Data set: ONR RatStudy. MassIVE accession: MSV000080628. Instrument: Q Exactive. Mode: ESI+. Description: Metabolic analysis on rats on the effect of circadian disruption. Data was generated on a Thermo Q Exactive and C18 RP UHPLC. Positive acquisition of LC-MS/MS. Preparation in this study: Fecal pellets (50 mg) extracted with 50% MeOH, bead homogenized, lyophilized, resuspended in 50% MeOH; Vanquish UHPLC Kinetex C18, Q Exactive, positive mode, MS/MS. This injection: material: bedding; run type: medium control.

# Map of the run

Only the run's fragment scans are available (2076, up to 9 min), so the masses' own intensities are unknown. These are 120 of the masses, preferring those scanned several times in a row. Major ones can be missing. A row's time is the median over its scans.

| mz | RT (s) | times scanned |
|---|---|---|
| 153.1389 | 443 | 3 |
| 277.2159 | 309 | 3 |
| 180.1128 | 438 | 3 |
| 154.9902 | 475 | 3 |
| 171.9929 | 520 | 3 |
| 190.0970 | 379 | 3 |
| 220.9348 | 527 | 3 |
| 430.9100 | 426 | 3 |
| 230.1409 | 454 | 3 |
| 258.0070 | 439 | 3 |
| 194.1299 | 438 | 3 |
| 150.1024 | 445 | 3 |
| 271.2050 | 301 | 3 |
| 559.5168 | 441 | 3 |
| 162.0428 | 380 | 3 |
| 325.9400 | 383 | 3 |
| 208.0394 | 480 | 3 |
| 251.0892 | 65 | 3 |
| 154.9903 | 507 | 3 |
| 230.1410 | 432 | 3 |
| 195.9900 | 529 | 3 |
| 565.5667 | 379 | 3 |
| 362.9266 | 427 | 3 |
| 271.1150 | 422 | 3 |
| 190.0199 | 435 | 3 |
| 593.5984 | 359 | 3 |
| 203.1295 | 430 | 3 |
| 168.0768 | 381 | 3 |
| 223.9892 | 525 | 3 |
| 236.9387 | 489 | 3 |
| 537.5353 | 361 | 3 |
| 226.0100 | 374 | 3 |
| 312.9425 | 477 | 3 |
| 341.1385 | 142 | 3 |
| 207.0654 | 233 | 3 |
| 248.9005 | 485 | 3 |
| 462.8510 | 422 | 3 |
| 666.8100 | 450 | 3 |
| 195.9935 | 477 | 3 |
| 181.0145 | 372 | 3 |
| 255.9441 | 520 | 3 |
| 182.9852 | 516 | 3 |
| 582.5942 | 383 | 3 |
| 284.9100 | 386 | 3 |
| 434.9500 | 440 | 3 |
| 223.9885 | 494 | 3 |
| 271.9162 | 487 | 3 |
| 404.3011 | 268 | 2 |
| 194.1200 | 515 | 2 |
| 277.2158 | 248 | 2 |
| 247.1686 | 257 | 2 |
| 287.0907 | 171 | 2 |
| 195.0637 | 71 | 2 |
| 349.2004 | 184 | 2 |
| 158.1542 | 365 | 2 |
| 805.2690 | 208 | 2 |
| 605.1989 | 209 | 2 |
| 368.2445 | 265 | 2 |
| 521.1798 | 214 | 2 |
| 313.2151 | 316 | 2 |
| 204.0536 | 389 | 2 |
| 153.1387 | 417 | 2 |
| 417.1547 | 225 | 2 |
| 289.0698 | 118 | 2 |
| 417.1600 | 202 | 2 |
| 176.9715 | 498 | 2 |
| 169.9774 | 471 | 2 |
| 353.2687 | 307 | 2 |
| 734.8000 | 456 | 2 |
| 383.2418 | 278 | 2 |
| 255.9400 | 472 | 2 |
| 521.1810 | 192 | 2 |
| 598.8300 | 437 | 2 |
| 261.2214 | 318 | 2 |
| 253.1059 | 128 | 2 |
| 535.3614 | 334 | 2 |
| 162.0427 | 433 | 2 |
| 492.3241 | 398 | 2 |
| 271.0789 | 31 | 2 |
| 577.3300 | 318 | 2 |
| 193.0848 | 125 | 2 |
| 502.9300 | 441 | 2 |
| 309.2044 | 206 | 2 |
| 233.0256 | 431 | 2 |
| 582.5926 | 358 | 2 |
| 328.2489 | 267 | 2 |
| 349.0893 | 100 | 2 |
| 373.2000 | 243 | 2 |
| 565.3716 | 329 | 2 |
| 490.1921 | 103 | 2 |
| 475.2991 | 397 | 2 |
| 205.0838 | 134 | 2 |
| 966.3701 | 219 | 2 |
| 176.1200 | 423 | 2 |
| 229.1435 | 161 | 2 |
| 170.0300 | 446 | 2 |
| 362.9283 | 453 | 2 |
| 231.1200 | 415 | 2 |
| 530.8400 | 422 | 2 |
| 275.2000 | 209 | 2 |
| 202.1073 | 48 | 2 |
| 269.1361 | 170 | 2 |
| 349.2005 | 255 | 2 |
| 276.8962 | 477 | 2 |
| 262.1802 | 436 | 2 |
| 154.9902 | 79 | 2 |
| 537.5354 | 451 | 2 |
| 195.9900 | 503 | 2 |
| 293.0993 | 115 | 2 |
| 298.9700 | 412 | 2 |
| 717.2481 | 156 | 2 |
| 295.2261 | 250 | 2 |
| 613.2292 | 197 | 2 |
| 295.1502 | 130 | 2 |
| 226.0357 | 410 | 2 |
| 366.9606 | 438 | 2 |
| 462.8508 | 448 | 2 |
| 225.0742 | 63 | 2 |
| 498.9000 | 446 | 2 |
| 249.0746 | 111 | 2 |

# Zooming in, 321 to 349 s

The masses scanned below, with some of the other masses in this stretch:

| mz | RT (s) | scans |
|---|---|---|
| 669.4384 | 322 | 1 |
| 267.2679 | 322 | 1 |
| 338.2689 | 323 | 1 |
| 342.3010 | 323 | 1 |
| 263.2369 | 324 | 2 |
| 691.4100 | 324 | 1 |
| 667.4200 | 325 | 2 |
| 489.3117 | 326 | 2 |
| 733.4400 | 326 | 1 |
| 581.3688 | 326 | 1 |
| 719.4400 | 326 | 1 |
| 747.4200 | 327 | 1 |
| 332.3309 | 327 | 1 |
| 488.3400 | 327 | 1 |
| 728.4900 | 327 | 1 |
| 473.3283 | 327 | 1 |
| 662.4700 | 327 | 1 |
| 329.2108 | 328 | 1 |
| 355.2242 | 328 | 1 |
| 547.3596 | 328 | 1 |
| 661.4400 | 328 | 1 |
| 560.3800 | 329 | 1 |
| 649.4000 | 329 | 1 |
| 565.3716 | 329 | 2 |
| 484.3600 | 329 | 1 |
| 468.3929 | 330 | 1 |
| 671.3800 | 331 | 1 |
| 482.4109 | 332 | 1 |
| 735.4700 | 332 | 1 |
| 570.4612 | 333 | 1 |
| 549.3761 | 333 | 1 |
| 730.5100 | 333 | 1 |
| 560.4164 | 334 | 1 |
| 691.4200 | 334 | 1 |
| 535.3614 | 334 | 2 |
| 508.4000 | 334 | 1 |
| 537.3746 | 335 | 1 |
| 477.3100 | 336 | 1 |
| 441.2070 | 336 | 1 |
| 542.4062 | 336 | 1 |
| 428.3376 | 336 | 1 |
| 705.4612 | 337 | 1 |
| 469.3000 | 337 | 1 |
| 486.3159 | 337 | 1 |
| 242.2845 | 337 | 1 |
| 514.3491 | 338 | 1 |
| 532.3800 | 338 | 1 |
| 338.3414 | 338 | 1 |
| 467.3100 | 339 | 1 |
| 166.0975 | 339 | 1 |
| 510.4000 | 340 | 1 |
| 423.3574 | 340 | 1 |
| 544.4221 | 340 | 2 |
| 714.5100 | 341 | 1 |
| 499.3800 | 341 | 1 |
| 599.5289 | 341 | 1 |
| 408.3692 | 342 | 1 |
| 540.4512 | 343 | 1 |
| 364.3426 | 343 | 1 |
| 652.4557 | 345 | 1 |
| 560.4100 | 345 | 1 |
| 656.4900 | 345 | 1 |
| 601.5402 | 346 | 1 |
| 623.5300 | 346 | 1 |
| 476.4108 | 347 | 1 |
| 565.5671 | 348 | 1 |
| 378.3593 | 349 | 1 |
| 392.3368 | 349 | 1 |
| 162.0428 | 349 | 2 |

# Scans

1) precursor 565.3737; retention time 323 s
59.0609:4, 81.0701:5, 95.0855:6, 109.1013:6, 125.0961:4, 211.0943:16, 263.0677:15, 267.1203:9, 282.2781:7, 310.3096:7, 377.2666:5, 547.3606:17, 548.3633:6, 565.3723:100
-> Ion formula probably C30H54NaO8+. Confidence 0.52.
Peaks:
  81.0701: C6H9+
  95.0855: C7H11+
  109.1013: C8H13+
  125.0961: C8H13O+
  211.0943: C9H16NaO4+
  267.1203: C12H20NaO5+
  547.3606: C30H52NaO7+
  565.3723: precursor

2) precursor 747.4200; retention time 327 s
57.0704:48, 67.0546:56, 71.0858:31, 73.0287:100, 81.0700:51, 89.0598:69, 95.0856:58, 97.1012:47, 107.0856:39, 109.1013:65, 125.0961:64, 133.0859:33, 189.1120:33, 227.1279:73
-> By mass alone: 109.1013 C8H13+, 107.0856 C8H11+, 97.1012 C7H13+, 95.0856 C7H11+, 89.0598 C4H9O2+, 81.0700 C6H9+, 73.0287 C3H5O2+, 71.0858 C5H11+, 67.0546 C5H7+, 57.0704 C4H9+. Commonly read as 89.0598 (polyethylene glycol unit), though other structures fit. No formula scored well. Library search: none.

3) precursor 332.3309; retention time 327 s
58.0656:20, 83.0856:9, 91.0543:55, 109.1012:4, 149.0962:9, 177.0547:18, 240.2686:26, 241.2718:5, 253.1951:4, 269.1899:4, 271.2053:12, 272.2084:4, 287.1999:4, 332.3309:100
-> [M]+ of C23H42N; a weak lead is Benzyl-dimethyl-tetradecylammonium, CCCCCCCCCCCCCC[N+](C)(C)Cc1ccccc1 or something close to it. Confidence 0.56. Class: Benzene and substituted derivatives.
Peaks:
  58.0656: C3H8N+
  83.0856: C6H11+
  91.0543: C7H7+
  109.1012: C8H13+
  240.2686: C16H34N+
  332.3309: precursor

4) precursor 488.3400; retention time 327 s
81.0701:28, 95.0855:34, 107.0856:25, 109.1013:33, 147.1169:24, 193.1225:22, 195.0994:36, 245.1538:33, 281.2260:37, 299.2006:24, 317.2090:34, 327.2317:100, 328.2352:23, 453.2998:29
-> By mass alone: 147.1169 C11H15+, 109.1013 C8H13+, 107.0856 C8H11+, 95.0855 C7H11+, 81.0701 C6H9+. No formula scored well. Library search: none.

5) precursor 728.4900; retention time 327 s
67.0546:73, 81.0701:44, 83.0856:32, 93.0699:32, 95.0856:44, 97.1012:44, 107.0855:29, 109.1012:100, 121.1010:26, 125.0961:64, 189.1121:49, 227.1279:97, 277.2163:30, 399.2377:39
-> Likely formula C39H66O11 ([M+NH4]+, ion C39H70NO11+). Confidence 0.86.
Peaks:
  67.0546: C5H7+
  81.0701: C6H9+
  83.0856: C6H11+
  93.0699: C7H9+
  95.0856: C7H11+
  97.1012: C7H13+
  107.0855: C8H11+
  109.1012: C8H13+
  121.1010: C9H13+
  125.0961: C8H13O+
  189.1121: C9H17O4+
  227.1279: C12H19O4+
  277.2163: C18H29O2+
  399.2377: C21H35O7+

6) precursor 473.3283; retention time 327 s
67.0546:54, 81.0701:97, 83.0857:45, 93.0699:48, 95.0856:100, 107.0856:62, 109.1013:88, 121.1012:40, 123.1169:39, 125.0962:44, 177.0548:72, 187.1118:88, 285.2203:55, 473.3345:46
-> By mass alone: 123.1169 C9H15+, 121.1012 C9H13+, 109.1013 C8H13+, 107.0856 C8H11+, 95.0856 C7H11+, 93.0699 C7H9+, 83.0857 C6H11+, 81.0701 C6H9+, 67.0546 C5H7+. Tentative formulas, best first: C29H45O5+ 0.22. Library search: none.

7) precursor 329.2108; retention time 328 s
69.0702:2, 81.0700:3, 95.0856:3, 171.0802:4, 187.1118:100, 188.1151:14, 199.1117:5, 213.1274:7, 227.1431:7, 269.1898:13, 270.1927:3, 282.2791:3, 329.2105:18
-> Likely formula C21H28O3 ([M+H]+, ion C21H29O3+). Confidence 0.95. Class: Prenol lipids.
Peaks:
  171.0802: C12H11O+
  187.1118: C13H15O+
  199.1117: C14H15O+
  213.1274: C15H17O+
  227.1431: C16H19O+
  269.1898: C19H25O+
  329.2105: precursor
Structure candidates for C21H28O3 [M+H]+, most likely first:
  methyl 7-oxodehydroabietate, COC(=O)C1(C)CCCC2(C)c3ccc(C(C)C)cc3C(=O)CC12, p=0.49
  COC(=O)C1(C)CCCC2(C)c3cc(O)c(C(C)C)cc3C=CC12, p=0.14
  C=C(C)c1cc(O)cc2c1CCC1C(C)(C(=O)OC)CCCC21C, p=0.06
  not listed, p=0.31

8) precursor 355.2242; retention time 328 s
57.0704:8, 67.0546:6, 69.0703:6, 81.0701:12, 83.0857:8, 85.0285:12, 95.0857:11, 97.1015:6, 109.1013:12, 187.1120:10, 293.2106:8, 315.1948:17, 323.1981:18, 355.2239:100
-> Likely formula C21H32O3 ([M+Na]+, ion C21H32NaO3+). Confidence 0.92.
Peaks:
  57.0704: C4H9+
  67.0546: C5H7+
  69.0703: C5H9+
  81.0701: C6H9+
  83.0857: C6H11+
  85.0285: C4H5O2+
  95.0857: C7H11+
  97.1015: C7H13+
  109.1013: C8H13+
  187.1120: C13H15O+
  323.1981: C20H28NaO2+
  355.2239: precursor

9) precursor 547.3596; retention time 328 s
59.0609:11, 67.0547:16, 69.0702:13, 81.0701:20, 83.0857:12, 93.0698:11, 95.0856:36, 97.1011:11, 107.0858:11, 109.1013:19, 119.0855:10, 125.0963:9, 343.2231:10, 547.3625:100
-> Likely formula C30H52O7 ([M+Na]+, ion C30H52NaO7+). This scan alone may not settle the call. Confidence 0.83.
Peaks:
  67.0547: C5H7+
  69.0702: C5H9+
  81.0701: C6H9+
  83.0857: C6H11+
  93.0698: C7H9+
  95.0856: C7H11+
  97.1011: C7H13+
  107.0858: C8H11+
  109.1013: C8H13+
  119.0855: C9H11+
  125.0963: C8H13O+
  343.2231: C20H32NaO3+
  547.3625: precursor

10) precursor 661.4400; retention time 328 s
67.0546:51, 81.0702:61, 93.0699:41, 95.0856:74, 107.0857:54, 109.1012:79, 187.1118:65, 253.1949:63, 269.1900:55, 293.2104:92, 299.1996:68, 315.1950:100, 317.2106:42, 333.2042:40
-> By mass alone: 109.1012 C8H13+, 107.0857 C8H11+, 95.0856 C7H11+, 93.0699 C7H9+, 81.0702 C6H9+, 67.0546 C5H7+. Tentative formulas, best first: C42H62O4P+ 0.16. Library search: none.

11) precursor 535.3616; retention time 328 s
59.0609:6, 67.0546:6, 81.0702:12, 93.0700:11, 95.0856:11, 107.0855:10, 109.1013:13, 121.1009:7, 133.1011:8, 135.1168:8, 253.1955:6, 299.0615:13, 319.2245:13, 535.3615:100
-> By mass alone: 135.1168 C10H15+, 133.1011 C10H13+, 121.1009 C9H13+, 109.1013 C8H13+, 107.0855 C8H11+, 95.0856 C7H11+, 93.0700 C7H9+, 81.0702 C6H9+, 67.0546 C5H7+, 59.0609 C2H7N2+. No formula scored well. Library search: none.

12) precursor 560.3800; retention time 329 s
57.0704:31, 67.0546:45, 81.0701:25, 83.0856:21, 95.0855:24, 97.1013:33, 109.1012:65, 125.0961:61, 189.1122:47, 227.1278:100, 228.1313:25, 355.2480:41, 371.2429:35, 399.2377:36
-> Ion formula probably C29H54NO9+.
Peaks:
  57.0704: C4H9+
  67.0546: C5H7+
  81.0701: C6H9+
  83.0856: C6H11+
  95.0855: C7H11+
  97.1013: C7H13+
  109.1012: C8H13+
  125.0961: C8H13O+
  189.1122: C9H17O4+
  227.1278: C12H19O4+
  355.2480: C20H35O5+
  371.2429: C20H35O6+
  399.2377: C21H35O7+

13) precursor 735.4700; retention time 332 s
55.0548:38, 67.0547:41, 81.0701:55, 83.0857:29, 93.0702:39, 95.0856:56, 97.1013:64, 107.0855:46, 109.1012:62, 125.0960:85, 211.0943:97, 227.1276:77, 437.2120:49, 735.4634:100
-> Ion formula probably C39H68NaO11+.
Peaks:
  55.0548: C4H7+
  67.0547: C5H7+
  81.0701: C6H9+
  83.0857: C6H11+
  93.0702: C7H9+
  95.0856: C7H11+
  97.1013: C7H13+
  107.0855: C8H11+
  109.1012: C8H13+
  125.0960: C8H13O+
  211.0943: C9H16NaO4+
  227.1276: C12H19O4+
  437.2120: C21H34NaO8+
  735.4634: precursor

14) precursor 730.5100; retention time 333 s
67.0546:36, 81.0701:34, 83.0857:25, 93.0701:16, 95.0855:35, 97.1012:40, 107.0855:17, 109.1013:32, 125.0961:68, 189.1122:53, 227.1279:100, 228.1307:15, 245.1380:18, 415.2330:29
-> Ion formula probably C39H72NO11+.
Peaks:
  67.0546: C5H7+
  81.0701: C6H9+
  83.0857: C6H11+
  93.0701: C7H9+
  95.0855: C7H11+
  97.1012: C7H13+
  107.0855: C8H11+
  109.1013: C8H13+
  125.0961: C8H13O+
  189.1122: C9H17O4+
  227.1279: C12H19O4+
  245.1380: C12H21O5+
  415.2330: C21H35O8+

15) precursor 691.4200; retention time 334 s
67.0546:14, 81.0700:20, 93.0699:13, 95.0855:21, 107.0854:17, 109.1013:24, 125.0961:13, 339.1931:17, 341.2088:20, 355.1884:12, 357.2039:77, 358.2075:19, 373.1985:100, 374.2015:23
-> Ion formula probably C40H60NaO8+. Confidence 0.77.
Peaks:
  67.0546: C5H7+
  81.0700: C6H9+
  93.0699: C7H9+
  95.0855: C7H11+
  107.0854: C8H11+
  109.1013: C8H13+
  125.0961: C8H13O+
  339.1931: C20H28NaO3+

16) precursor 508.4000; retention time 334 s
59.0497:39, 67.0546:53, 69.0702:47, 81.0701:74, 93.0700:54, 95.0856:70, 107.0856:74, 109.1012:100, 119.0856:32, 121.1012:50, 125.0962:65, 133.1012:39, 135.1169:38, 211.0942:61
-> Likely formula C30H50O5 ([M+NH4]+, ion C30H54NO5+). Confidence 0.90.
Peaks:
  59.0497: C3H7O+
  67.0546: C5H7+
  69.0702: C5H9+
  81.0701: C6H9+
  93.0700: C7H9+
  95.0856: C7H11+
  107.0856: C8H11+
  109.1012: C8H13+
  119.0856: C9H11+
  121.1012: C9H13+
  125.0962: C8H13O+
  133.1012: C10H13+
  135.1169: C10H15+

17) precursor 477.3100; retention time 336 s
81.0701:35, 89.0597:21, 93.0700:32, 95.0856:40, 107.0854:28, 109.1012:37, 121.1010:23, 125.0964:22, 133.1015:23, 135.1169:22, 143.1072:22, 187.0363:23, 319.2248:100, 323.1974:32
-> By mass alone: 143.1072 C8H15O2+, 135.1169 C10H15+, 133.1015 C10H13+, 121.1010 C9H13+, 109.1012 C8H13+, 107.0854 C8H11+, 95.0856 C7H11+, 93.0700 C7H9+, 89.0597 C4H9O2+, 81.0701 C6H9+. Commonly read as 89.0597 (polyethylene glycol unit), though other structures fit. No formula scored well. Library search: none.

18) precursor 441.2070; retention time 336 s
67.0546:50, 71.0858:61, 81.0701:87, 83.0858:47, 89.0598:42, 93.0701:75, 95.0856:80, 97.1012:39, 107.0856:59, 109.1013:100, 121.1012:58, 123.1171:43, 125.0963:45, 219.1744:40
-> By mass alone: 123.1171 C9H15+, 121.1012 C9H13+, 109.1013 C8H13+, 107.0856 C8H11+, 97.1012 C7H13+, 95.0856 C7H11+, 93.0701 C7H9+, 89.0598 C4H9O2+, 83.0858 C6H11+, 81.0701 C6H9+, 71.0858 C5H11+, 67.0546 C5H7+. Commonly read as 89.0598 (polyethylene glycol unit), though other structures fit. Tentative formulas, best first: C17H33N2O11+ 0.09. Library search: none.

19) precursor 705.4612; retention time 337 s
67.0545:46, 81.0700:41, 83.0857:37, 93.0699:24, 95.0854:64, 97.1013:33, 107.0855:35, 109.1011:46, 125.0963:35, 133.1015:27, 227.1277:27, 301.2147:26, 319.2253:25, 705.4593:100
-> By mass alone: 133.1015 C10H13+, 109.1011 C8H13+, 107.0855 C8H11+, 97.1013 C7H13+, 95.0854 C7H11+, 93.0699 C7H9+, 83.0857 C6H11+, 81.0700 C6H9+, 67.0545 C5H7+. Tentative formulas, best first: C39H66N2O7P+ 0.10. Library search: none.

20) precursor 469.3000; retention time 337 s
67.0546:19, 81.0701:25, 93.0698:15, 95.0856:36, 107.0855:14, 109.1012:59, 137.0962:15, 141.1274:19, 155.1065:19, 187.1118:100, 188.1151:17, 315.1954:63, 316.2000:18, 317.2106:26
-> By mass alone: 109.1012 C8H13+, 107.0855 C8H11+, 95.0856 C7H11+, 93.0698 C7H9+, 81.0701 C6H9+, 67.0546 C5H7+. No formula scored well. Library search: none.

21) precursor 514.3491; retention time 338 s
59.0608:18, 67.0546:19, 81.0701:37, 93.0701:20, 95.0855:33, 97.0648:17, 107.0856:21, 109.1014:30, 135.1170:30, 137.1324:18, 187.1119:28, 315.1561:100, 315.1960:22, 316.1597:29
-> By mass alone: 137.1324 C10H17+, 135.1170 C10H15+, 109.1014 C8H13+, 107.0856 C8H11+, 95.0855 C7H11+, 93.0701 C7H9+, 81.0701 C6H9+, 67.0546 C5H7+, 59.0608 C2H7N2+. No formula scored well. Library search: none.

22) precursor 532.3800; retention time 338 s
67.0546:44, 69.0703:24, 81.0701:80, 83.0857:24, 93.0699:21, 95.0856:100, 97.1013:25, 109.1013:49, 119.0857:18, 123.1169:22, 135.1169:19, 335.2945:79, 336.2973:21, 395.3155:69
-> Likely formula C28H50O8 ([M+NH4]+, ion C28H54NO8+). Confidence 0.98.
Peaks:
  67.0546: C5H7+
  69.0703: C5H9+
  81.0701: C6H9+
  83.0857: C6H11+
  93.0699: C7H9+
  95.0856: C7H11+
  97.1013: C7H13+
  109.1013: C8H13+
  119.0857: C9H11+
  123.1169: C9H15+
  135.1169: C10H15+
  335.2945: C22H39O2+
  395.3155: C24H43O4+

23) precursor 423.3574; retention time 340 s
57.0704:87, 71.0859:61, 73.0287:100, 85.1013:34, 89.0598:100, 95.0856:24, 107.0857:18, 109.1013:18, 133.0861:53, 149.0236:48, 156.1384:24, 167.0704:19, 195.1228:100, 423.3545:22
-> By mass alone: 109.1013 C8H13+, 107.0857 C8H11+, 95.0856 C7H11+, 89.0598 C4H9O2+, 85.1013 C6H13+, 73.0287 C3H5O2+, 71.0859 C5H11+, 57.0704 C4H9+. Commonly read as 89.0598 (polyethylene glycol unit), though other structures fit. No formula scored well. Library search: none.

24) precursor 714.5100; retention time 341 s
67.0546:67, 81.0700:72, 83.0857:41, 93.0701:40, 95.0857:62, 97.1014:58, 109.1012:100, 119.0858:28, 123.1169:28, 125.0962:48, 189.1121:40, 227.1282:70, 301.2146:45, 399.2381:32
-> Ion formula probably C39H72NO10+.
Peaks:
  67.0546: C5H7+
  81.0700: C6H9+
  83.0857: C6H11+
  93.0701: C7H9+
  95.0857: C7H11+
  97.1014: C7H13+
  109.1012: C8H13+
  119.0858: C9H11+
  123.1169: C9H15+
  125.0962: C8H13O+
  189.1121: C9H17O4+
  227.1282: C12H19O4+
  301.2146: C20H29O2+
  399.2381: C21H35O7+

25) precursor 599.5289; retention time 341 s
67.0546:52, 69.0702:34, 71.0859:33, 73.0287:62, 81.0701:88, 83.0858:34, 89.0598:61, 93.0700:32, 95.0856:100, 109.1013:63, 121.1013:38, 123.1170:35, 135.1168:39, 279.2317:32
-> By mass alone: 135.1168 C10H15+, 123.1170 C9H15+, 121.1013 C9H13+, 109.1013 C8H13+, 95.0856 C7H11+, 93.0700 C7H9+, 89.0598 C4H9O2+, 83.0858 C6H11+, 81.0701 C6H9+, 73.0287 C3H5O2+, 71.0859 C5H11+, 69.0702 C5H9+, 67.0546 C5H7+. Commonly read as 89.0598 (polyethylene glycol unit), though other structures fit. No formula scored well. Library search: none.

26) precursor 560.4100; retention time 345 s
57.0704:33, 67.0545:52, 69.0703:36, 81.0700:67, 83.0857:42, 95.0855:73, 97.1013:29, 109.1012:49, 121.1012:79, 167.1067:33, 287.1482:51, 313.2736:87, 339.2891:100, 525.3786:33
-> By mass alone: 121.1012 C9H13+, 109.1012 C8H13+, 97.1013 C7H13+, 95.0855 C7H11+, 83.0857 C6H11+, 81.0700 C6H9+, 69.0703 C5H9+, 67.0545 C5H7+, 57.0704 C4H9+. Tentative formulas, best first: C34H58NO3S+ 0.20; C30H59NO6P+ 0.10. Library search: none.

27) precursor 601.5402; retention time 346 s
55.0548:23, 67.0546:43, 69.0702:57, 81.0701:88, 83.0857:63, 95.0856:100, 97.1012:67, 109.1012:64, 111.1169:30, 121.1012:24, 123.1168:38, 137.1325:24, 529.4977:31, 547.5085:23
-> Likely formula C36H72O6 ([M+H]+, ion C36H73O6+). Confidence 0.98.
Peaks:
  55.0548: C4H7+
  67.0546: C5H7+
  69.0702: C5H9+
  81.0701: C6H9+
  83.0857: C6H11+
  95.0856: C7H11+
  97.1012: C7H13+
  109.1012: C8H13+
  111.1169: C8H15+
  121.1012: C9H13+
  123.1168: C9H15+
  137.1325: C10H17+
  529.4977: C36H65O2+
  547.5085: C36H67O3+

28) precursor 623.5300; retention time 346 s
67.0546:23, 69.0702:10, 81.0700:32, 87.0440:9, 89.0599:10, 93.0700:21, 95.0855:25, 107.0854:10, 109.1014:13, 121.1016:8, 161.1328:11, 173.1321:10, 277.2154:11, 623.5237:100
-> By mass alone: 173.1321 C13H17+, 161.1328 C12H17+, 121.1016 C9H13+, 109.1014 C8H13+, 107.0854 C8H11+, 95.0855 C7H11+, 93.0700 C7H9+, 89.0599 C4H9O2+, 87.0440 C4H7O2+, 81.0700 C6H9+, 69.0702 C5H9+, 67.0546 C5H7+. Commonly read as 89.0599 (polyethylene glycol unit), though other structures fit. No formula scored well. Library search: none.

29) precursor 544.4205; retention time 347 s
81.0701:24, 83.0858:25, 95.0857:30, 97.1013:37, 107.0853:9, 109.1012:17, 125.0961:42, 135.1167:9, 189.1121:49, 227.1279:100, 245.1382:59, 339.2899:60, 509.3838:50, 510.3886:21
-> Ion formula probably C30H58NO7+.
Peaks:
  81.0701: C6H9+
  83.0858: C6H11+
  95.0857: C7H11+
  97.1013: C7H13+
  107.0853: C8H11+
  109.1012: C8H13+
  125.0961: C8H13O+
  135.1167: C10H15+
  189.1121: C9H17O4+
  227.1279: C12H19O4+
  245.1382: C12H21O5+
  339.2899: C21H39O3+
  509.3838: C30H53O6+

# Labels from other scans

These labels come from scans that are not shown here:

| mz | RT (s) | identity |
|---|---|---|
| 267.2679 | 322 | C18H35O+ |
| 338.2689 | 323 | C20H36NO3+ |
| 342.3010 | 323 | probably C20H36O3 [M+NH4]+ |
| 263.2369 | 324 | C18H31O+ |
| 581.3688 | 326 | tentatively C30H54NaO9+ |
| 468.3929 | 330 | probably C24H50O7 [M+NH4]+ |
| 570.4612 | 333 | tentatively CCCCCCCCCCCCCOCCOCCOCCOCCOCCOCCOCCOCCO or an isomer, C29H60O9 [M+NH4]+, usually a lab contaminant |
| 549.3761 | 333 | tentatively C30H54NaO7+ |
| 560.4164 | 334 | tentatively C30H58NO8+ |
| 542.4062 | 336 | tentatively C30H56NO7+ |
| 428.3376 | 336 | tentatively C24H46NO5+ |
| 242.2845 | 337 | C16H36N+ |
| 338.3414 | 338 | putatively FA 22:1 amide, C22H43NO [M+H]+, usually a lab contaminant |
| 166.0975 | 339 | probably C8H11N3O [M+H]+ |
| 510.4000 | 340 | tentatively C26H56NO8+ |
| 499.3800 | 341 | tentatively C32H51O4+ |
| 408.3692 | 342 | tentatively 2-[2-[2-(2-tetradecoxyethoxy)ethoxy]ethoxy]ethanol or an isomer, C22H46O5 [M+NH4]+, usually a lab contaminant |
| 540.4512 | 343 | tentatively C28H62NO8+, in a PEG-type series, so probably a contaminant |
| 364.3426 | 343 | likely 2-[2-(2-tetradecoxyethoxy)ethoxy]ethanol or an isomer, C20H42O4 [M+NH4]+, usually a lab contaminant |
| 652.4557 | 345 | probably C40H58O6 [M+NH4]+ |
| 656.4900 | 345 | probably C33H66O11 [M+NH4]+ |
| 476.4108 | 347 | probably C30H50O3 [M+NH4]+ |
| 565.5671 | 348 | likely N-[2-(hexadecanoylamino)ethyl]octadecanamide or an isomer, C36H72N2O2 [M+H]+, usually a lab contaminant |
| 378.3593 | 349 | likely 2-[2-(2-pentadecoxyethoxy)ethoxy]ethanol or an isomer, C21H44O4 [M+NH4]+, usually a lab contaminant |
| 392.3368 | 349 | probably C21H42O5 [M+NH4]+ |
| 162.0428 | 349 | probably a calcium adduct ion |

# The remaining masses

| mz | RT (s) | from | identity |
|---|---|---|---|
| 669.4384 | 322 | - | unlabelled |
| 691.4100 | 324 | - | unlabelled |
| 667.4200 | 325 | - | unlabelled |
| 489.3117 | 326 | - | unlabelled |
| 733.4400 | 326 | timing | probably [M+Na]+ of the molecule that gives 728.4900 (C39H66O11) |
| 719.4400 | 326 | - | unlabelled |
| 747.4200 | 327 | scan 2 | unlabelled |
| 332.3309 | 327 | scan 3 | tentatively Benzyl-dimethyl-tetradecylammonium or an isomer, C23H42N [M]+, usually a lab contaminant |
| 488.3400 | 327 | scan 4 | unlabelled |
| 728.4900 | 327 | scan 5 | probably C39H66O11 [M+NH4]+ |
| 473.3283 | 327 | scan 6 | unlabelled |
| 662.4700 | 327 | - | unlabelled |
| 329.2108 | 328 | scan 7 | probably C21H28O3 [M+H]+ |
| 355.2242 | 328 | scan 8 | probably C21H32O3 [M+Na]+ |
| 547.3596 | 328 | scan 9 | probably C30H52O7 [M+Na]+ |
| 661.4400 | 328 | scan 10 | unlabelled |
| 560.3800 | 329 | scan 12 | tentatively C29H54NO9+ |
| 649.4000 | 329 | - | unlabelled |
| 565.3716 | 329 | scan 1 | tentatively C30H54NaO8+ |
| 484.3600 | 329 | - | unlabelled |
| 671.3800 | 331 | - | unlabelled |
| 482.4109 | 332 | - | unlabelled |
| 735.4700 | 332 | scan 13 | tentatively C39H68NaO11+ |
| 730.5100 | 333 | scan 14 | tentatively C39H72NO11+ |
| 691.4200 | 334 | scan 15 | tentatively C40H60NaO8+ |
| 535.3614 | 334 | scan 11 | unlabelled |
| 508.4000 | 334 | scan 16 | probably C30H50O5 [M+NH4]+ |
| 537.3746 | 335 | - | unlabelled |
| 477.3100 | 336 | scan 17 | unlabelled |
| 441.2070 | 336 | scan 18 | unlabelled |
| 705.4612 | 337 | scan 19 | unlabelled |
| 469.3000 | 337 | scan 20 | unlabelled |
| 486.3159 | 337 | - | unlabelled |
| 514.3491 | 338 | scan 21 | unlabelled |
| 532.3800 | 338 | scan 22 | probably C28H50O8 [M+NH4]+ |
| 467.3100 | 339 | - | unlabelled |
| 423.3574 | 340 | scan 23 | unlabelled |
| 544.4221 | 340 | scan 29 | tentatively C30H58NO7+ |
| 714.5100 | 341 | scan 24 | tentatively C39H72NO10+ |
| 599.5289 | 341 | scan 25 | unlabelled |
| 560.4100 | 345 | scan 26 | unlabelled |
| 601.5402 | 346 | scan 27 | probably C36H72O6 [M+H]+ |
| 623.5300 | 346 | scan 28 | unlabelled |

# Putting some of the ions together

- At 327 s, 2 masses probably come from one molecule, C39H66O11: 728.4900 [M+NH4]+ and 733.4400 [M+Na]+.